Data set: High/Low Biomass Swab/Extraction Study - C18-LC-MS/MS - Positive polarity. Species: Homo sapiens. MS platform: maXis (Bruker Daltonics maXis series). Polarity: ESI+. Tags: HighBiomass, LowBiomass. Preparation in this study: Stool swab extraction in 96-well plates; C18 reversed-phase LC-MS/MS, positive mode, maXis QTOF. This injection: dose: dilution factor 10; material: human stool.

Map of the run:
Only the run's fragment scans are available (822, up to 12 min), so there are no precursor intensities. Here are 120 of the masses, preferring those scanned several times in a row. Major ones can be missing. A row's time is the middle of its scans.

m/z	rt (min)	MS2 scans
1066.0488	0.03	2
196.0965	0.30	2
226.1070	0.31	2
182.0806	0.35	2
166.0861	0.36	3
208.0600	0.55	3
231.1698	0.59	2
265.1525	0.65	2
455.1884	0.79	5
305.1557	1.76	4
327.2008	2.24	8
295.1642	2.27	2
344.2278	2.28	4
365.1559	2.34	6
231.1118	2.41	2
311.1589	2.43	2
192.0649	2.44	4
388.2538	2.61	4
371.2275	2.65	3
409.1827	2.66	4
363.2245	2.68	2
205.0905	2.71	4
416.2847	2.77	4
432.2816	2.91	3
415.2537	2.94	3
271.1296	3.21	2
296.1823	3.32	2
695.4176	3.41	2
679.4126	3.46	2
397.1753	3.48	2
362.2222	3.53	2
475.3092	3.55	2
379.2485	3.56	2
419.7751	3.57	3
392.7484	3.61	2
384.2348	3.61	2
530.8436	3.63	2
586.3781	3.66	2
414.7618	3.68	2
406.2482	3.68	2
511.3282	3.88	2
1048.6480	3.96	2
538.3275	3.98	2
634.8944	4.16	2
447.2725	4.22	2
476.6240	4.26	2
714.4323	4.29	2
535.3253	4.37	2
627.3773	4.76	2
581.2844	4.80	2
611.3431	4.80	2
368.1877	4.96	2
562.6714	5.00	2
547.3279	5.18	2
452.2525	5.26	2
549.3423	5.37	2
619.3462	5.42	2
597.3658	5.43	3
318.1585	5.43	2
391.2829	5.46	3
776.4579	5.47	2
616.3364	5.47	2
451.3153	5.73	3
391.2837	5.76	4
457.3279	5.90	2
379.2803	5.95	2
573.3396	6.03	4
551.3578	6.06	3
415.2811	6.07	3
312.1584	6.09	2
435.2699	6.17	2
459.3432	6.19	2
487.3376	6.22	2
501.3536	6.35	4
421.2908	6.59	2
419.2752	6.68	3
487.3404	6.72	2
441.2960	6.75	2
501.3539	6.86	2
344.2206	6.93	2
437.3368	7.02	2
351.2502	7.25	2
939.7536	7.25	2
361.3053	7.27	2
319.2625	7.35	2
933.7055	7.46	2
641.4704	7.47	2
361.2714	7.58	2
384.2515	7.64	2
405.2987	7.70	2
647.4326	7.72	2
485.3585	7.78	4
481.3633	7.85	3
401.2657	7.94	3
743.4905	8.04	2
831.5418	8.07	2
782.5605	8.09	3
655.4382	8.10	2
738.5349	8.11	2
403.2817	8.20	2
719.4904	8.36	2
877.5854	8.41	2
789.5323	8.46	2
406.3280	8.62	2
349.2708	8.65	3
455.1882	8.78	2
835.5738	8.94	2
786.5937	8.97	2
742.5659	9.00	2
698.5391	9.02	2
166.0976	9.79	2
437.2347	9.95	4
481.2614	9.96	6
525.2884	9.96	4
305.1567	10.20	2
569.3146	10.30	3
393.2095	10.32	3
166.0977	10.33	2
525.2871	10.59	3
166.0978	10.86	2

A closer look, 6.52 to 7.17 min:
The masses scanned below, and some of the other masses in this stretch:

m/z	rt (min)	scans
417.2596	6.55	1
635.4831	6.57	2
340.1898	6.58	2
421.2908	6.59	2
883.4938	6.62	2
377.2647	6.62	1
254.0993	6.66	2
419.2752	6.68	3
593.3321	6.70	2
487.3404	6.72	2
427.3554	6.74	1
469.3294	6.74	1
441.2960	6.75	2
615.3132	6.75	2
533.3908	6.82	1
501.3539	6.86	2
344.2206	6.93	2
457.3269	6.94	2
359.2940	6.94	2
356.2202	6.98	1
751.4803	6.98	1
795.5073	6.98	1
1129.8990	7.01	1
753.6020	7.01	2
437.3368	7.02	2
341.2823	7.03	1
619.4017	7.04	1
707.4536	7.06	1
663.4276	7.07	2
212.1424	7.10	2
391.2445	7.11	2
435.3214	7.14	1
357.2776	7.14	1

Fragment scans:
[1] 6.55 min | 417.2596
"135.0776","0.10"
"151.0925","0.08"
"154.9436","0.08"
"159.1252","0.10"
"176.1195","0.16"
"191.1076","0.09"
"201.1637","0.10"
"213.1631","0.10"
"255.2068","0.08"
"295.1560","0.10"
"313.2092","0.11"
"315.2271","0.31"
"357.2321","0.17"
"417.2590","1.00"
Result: Best ion formula, uncertain: C23H38NaO5+.

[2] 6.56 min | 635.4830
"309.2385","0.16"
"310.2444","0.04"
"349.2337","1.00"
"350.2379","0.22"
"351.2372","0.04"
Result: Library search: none. Tentative formulas, best first: C33H67N2O9+ 0.26.

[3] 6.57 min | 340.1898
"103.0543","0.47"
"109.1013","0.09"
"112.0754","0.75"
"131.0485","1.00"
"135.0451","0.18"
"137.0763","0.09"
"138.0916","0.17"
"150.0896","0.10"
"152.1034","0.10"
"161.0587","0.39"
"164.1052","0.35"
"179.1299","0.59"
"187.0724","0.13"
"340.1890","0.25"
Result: The ion is C21H26NO3+.
Assigned peaks: 340.1890 = C21H26NO3+ precursor; 179.1299 = C11H17NO+•; 161.0587 = C10H9O2+; 138.0916 = C8H12NO+; 131.0485 = C9H7O+; 112.0754 = C6H10NO+; 109.1013 = C8H13+; 103.0543 = C8H7+

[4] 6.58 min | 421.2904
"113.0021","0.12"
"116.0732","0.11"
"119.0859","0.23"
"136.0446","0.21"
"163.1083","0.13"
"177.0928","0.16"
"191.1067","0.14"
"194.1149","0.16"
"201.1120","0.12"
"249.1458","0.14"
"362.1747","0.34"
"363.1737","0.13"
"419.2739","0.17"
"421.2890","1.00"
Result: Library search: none. No confident formula. Low-mass fragments fit 119.0859 C9H11+.

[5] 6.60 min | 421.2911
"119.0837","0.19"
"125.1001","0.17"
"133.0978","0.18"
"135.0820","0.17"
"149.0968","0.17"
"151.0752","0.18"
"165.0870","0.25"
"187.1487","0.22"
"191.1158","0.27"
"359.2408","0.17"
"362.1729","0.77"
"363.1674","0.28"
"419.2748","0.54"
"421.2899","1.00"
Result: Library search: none. No confident formula.

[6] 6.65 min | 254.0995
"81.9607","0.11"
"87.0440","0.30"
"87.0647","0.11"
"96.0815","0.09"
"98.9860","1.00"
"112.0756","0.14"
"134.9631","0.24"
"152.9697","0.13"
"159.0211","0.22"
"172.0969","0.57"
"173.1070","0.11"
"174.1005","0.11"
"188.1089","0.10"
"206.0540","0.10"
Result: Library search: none. No confident formula. Low-mass fragments fit 172.0969 C8H14NO3+, 112.0756 C6H10NO+, 87.0440 C4H7O2+.

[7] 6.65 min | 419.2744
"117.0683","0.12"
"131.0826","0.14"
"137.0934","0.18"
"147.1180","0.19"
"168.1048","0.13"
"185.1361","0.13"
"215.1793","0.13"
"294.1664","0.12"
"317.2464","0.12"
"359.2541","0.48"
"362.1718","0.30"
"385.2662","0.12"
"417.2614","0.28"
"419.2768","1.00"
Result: Best ion formula, uncertain: C23H40NaO5+. This scan alone may not settle the call.

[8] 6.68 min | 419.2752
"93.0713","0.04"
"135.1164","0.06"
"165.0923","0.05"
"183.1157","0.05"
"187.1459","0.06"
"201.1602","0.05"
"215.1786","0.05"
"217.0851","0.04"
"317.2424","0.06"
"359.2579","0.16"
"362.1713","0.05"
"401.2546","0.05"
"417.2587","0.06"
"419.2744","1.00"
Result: Best ion formula, uncertain: C23H40NaO5+.

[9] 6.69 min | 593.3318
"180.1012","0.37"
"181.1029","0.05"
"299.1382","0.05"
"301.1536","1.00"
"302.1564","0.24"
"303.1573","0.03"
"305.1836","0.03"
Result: The ion is C33H45N4O6+. Likely class: Tetrapyrroles and derivatives.
Assigned peaks: 301.1536 = C17H21N2O3+; 299.1382 = C17H19N2O3+; 180.1012 = C10H14NO2+

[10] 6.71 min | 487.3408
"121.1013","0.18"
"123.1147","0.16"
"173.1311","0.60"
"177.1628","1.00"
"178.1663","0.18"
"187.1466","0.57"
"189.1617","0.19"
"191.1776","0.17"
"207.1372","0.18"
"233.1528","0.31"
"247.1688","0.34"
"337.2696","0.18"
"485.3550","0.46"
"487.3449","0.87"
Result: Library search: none. No confident formula. Low-mass fragments fit 173.1311 C13H17+, 121.1013 C9H13+.

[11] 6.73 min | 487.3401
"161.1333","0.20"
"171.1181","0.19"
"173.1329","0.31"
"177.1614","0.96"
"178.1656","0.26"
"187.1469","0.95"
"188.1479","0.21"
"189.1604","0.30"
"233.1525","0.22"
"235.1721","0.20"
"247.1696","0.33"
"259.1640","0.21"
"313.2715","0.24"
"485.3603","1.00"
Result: Best ion formula, uncertain: C30H47O5+. Another ion of the same compound would help confirm this.

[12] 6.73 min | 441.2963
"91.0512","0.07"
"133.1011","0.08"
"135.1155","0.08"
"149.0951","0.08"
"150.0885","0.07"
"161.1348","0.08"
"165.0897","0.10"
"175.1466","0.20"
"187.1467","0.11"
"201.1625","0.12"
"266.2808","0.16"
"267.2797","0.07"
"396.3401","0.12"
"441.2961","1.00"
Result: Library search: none. No confident formula. Low-mass fragments fit 135.1155 C10H15+, 133.1011 C10H13+.

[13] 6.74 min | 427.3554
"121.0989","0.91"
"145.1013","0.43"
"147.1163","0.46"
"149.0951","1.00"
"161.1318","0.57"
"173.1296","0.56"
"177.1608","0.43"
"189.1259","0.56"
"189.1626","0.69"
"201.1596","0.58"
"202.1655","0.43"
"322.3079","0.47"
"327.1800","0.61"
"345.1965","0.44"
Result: The ion is C29H47O2+. Some main peaks are unassigned, so the spectrum may be mixed.

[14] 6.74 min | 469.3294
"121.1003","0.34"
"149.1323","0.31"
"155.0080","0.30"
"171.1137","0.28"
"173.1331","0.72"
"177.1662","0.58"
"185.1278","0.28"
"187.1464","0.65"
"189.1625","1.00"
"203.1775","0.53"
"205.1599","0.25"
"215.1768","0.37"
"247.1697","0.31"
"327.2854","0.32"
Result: The ion is C30H45O4+.

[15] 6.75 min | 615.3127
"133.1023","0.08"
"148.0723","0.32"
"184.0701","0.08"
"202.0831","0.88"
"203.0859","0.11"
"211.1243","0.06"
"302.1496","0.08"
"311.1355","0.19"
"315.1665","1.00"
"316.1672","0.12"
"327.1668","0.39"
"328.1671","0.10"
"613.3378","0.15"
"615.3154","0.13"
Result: Ion C33H44N4NaO6+, likely [M+Na]+ of C33H44N4O6; structure open. Likely class: Tetrapyrroles and derivatives.
Ranked candidates for C33H44N4O6 [M+Na]+: C=CC1=C(C)C(Cc2[nH]c(CC3=C(CCC(=O)O)C(C)C(=CC4NC(=O)C(C)C4CC)N3)c(CCC(=O)O)c2C)NC1=O (0.14); not listed (0.86)
Assigned peaks: 615.3154 = C33H44N4NaO6+ precursor; 202.0831 = C10H13NNaO2+; 184.0701 = C7H10N3O3+; 148.0723 = C7H11NNaO+

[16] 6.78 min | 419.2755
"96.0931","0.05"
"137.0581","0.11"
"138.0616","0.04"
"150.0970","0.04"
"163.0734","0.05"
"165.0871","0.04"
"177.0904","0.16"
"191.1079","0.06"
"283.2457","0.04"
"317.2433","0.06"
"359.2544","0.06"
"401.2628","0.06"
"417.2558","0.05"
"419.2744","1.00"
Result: Best ion formula, uncertain: C23H40NaO5+. This scan alone may not settle the call.

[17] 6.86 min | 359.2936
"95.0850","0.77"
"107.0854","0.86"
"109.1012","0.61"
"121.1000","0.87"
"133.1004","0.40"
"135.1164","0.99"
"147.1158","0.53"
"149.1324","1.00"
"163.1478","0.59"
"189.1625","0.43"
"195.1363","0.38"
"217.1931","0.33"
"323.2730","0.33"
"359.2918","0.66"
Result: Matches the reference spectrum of Lithocholic acid. Formula C24H40O3, ion [M+H-H2O]+, structure CC(CCC(=O)O)C1CCC2C3CCC4CC(O)CCC4(C)C3CCC12C.
Assigned peaks: 359.2918 = C24H39O2+ precursor; 323.2730 = C24H35+ (loss of 2 H2O); 217.1931 = C16H25+; 195.1363 = C12H19O2+; 189.1625 = C14H21+; 163.1478 = C12H19+; 149.1324 = C11H17+; 147.1158 = C11H15+; 135.1164 = C10H15+; 133.1004 = C10H13+; 121.1000 = C9H13+; 109.1012 = C8H13+; 107.0854 = C8H11+; 95.0850 = C7H11+

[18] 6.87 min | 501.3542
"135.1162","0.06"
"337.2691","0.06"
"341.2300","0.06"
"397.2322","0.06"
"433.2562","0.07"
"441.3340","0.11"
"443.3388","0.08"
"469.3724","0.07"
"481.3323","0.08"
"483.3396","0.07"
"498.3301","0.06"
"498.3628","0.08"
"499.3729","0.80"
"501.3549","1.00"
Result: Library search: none. No confident formula. Mass differences fit C2H4O2 to 441.3340. Low-mass fragments fit 135.1162 C10H15+.

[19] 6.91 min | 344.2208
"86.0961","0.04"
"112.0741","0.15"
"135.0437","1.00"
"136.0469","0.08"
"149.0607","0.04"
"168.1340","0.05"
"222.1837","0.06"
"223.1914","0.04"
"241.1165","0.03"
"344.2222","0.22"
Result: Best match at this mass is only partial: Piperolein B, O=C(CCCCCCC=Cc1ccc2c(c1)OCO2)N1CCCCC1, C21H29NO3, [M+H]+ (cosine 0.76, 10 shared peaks). No confident formula.

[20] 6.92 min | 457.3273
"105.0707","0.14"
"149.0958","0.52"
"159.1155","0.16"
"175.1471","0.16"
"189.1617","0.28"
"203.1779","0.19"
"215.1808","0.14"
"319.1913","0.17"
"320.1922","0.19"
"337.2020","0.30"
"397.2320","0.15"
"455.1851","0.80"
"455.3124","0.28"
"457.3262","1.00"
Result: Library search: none. No confident formula. Low-mass fragments fit 159.1155 C12H15+, 149.0958 C10H13O+.

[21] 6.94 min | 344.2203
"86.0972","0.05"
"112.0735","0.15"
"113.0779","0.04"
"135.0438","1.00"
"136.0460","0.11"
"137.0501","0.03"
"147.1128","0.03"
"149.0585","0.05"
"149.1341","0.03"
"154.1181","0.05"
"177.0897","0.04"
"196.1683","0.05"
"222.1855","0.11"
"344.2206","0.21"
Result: Level 3: C21H29NO3 | [M+H]+ | Piperolein B or isomer | O=C(CCCCCCC=Cc1ccc2c(c1)OCO2)N1CCCCC1. Belongs to Benzodioxoles.
Assigned peaks: 344.2206 = C21H30NO3+ precursor; 222.1855 = C14H24NO+; 149.0585 = C9H9O2+; 135.0438 = C8H7O2+

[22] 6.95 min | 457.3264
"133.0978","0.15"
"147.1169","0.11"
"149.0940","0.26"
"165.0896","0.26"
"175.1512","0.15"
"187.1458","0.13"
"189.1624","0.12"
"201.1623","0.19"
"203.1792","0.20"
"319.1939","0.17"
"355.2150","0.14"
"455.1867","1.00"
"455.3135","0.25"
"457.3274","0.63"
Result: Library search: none. No confident formula. Low-mass fragments fit 147.1169 C11H15+.

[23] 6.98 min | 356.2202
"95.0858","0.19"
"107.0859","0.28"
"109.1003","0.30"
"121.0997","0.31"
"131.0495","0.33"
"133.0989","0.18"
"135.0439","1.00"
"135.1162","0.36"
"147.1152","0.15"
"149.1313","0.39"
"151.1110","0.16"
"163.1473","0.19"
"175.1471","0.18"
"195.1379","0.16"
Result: Best ion formula, uncertain: C22H30NO3+.
Assigned peaks: 195.1379 = C12H19O2+; 175.1471 = C13H19+; 163.1473 = C12H19+; 151.1110 = C10H15O+; 149.1313 = C11H17+; 135.1162 = C10H15+; 135.0439 = C8H7O2+; 131.0495 = C9H7O+; 121.0997 = C9H13+; 109.1003 = C8H13+; 107.0859 = C8H11+; 95.0858 = C7H11+

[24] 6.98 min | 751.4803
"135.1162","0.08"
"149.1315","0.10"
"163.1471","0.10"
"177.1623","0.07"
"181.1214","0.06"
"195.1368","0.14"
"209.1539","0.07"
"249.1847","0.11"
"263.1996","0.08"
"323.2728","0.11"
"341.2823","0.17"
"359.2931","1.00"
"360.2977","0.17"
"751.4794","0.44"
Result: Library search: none. No confident formula. Low-mass fragments fit 163.1471 C12H19+, 149.1315 C11H17+, 135.1162 C10H15+.

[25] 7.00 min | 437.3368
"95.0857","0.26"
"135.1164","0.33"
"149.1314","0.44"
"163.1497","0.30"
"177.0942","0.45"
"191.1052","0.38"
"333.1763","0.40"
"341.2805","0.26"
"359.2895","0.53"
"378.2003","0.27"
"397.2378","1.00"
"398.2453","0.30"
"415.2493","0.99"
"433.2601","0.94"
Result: Best ion formula, uncertain: C25H45N2O4+. Some main peaks are unassigned, so the spectrum may be mixed.

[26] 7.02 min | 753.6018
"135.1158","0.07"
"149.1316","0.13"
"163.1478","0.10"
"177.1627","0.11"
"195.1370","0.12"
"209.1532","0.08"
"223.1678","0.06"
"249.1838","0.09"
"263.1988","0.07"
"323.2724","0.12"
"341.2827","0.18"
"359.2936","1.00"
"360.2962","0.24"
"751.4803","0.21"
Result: Elutes with scan 17, and together they fit one molecule, C24H40O3, as [M+H-H2O]+ there and [2M+H]+ here. That would make the ion C48H81O6+.
Assigned peaks: 359.2936 = C24H39O2+; 341.2827 = C24H37O+; 323.2724 = C24H35+; 263.1988 = C17H27O2+; 249.1838 = C16H25O2+; 223.1678 = C14H23O2+; 209.1532 = C13H21O2+; 195.1370 = C12H19O2+; 177.1627 = C13H21+; 163.1478 = C12H19+; 149.1316 = C11H17+; 135.1158 = C10H15+

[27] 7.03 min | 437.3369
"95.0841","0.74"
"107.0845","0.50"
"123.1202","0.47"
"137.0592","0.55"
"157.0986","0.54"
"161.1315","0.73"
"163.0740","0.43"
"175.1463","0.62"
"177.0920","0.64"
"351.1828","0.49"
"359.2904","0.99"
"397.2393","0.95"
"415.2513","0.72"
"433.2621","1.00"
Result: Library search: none. No confident formula. Mass differences fit C6H6 to 359.2904. Low-mass fragments fit 161.1315 C12H17+, 107.0845 C8H11+.

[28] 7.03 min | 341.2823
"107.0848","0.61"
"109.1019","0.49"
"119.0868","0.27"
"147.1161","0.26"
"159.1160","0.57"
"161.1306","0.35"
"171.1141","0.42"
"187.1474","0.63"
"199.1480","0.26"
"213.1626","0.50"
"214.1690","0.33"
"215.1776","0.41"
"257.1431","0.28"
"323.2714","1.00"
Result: The ion is C24H37O+. Likely class: Steroids and steroid derivatives.
Assigned peaks: 323.2714 = C24H35+ (loss of H2O); 215.1776 = C16H23+; 213.1626 = C16H21+; 199.1480 = C15H19+; 187.1474 = C14H19+; 159.1160 = C12H15+; 147.1161 = C11H15+; 107.0848 = C8H11+

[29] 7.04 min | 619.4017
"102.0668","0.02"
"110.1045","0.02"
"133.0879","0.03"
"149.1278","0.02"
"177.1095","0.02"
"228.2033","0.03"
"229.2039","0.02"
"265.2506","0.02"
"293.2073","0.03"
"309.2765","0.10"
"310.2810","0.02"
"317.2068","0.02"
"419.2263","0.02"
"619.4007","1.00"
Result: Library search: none. No confident formula. Low-mass fragments fit 149.1278 C6H17N2O2+.

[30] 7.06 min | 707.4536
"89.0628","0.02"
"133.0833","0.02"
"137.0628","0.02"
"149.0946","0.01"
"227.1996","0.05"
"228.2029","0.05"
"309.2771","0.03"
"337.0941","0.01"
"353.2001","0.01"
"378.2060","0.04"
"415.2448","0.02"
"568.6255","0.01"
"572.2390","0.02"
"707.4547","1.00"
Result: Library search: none. No confident formula.

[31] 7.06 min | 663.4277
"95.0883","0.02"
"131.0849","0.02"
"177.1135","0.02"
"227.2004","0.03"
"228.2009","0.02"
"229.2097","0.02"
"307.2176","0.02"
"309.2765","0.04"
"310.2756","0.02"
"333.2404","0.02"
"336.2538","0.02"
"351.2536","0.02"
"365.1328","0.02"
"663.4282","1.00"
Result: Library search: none. No confident formula. Low-mass fragments fit 131.0849 C10H11+.

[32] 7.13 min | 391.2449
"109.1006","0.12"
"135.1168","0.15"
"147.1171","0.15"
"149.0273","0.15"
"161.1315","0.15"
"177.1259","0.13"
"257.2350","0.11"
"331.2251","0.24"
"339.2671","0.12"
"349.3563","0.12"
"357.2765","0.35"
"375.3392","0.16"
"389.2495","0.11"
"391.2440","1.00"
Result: Best ion formula, uncertain: C21H36NaO5+.

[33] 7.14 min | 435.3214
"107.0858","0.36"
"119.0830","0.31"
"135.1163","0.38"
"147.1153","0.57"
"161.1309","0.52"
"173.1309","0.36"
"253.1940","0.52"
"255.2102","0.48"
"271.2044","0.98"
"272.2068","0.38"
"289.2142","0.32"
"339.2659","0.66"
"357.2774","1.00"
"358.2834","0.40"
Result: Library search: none. Tentative formulas, best first: C25H43N2O4+ 0.23. Low-mass fragments fit 147.1153 C11H15+, 135.1163 C10H15+, 107.0858 C8H11+.

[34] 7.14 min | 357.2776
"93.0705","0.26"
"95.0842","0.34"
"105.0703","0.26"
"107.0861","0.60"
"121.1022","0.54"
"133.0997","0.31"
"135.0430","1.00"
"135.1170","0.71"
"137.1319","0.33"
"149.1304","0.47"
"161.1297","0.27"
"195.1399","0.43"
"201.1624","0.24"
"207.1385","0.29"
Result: The ion is C24H37O2+.
Assigned peaks: 201.1624 = C15H21+; 137.1319 = C10H17+; 135.1170 = C10H15+; 135.0430 = C8H7O2+; 133.0997 = C10H13+; 107.0861 = C8H11+; 105.0703 = C8H9+; 95.0842 = C7H11+; 93.0705 = C7H9+

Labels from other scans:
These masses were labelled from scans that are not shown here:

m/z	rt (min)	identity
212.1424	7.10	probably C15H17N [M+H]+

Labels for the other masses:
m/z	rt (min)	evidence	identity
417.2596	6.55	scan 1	tentatively C23H38NaO5+
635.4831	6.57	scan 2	unassigned
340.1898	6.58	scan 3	C21H26NO3+
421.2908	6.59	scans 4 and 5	unassigned
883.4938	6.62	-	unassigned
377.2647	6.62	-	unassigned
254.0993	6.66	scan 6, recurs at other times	unassigned (perhaps background, or a peak's tail)
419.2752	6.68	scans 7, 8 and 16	tentatively C23H40NaO5+
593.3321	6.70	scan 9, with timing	probably [M+H]+ of the molecule that gives 615.3132 (C33H44N4O6)
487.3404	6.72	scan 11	tentatively C30H47O5+
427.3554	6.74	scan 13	probably C29H47O2+ (the spectrum may be mixed)
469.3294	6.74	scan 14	probably C30H45O4+
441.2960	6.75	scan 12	unassigned
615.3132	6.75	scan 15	probably C33H44N4O6 [M+Na]+
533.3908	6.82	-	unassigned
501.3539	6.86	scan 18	unassigned
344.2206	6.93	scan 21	tentatively Piperolein B or an isomer, C21H29NO3 [M+H]+
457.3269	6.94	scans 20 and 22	unassigned
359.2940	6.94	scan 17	putatively Lithocholic acid, C24H40O3 [M+H-H2O]+
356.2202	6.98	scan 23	tentatively C22H30NO3+
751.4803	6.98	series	probably a PEG-type polymer or detergent, one of a series with steps of C2H4O
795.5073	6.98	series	probably a PEG-type polymer or detergent, one of a series with steps of C2H4O
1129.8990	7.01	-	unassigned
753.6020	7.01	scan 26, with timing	probably [2M+H]+ of the molecule that gives 359.2940 (putatively Lithocholic acid)
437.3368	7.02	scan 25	tentatively C25H45N2O4+ (the spectrum may be mixed)
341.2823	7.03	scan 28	C24H37O+
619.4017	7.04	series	probably a PEG-type polymer or detergent, one of a series with steps of C2H4O
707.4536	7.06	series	probably a PEG-type polymer or detergent, one of a series with steps of C2H4O
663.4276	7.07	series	probably a PEG-type polymer or detergent, one of a series with steps of C2H4O
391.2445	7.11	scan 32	tentatively C21H36NaO5+
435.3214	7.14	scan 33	unassigned
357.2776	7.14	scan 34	C24H37O2+

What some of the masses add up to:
- At 6.75 min, 2 masses probably come from one molecule, C33H44N4O6: 615.3132 [M+Na]+ and 593.3321 [M+H]+.
- At 6.94 min, 2 masses probably come from one molecule, putatively Lithocholic acid (C24H40O3): 359.2940 [M+H-H2O]+ and 753.6020 [2M+H]+.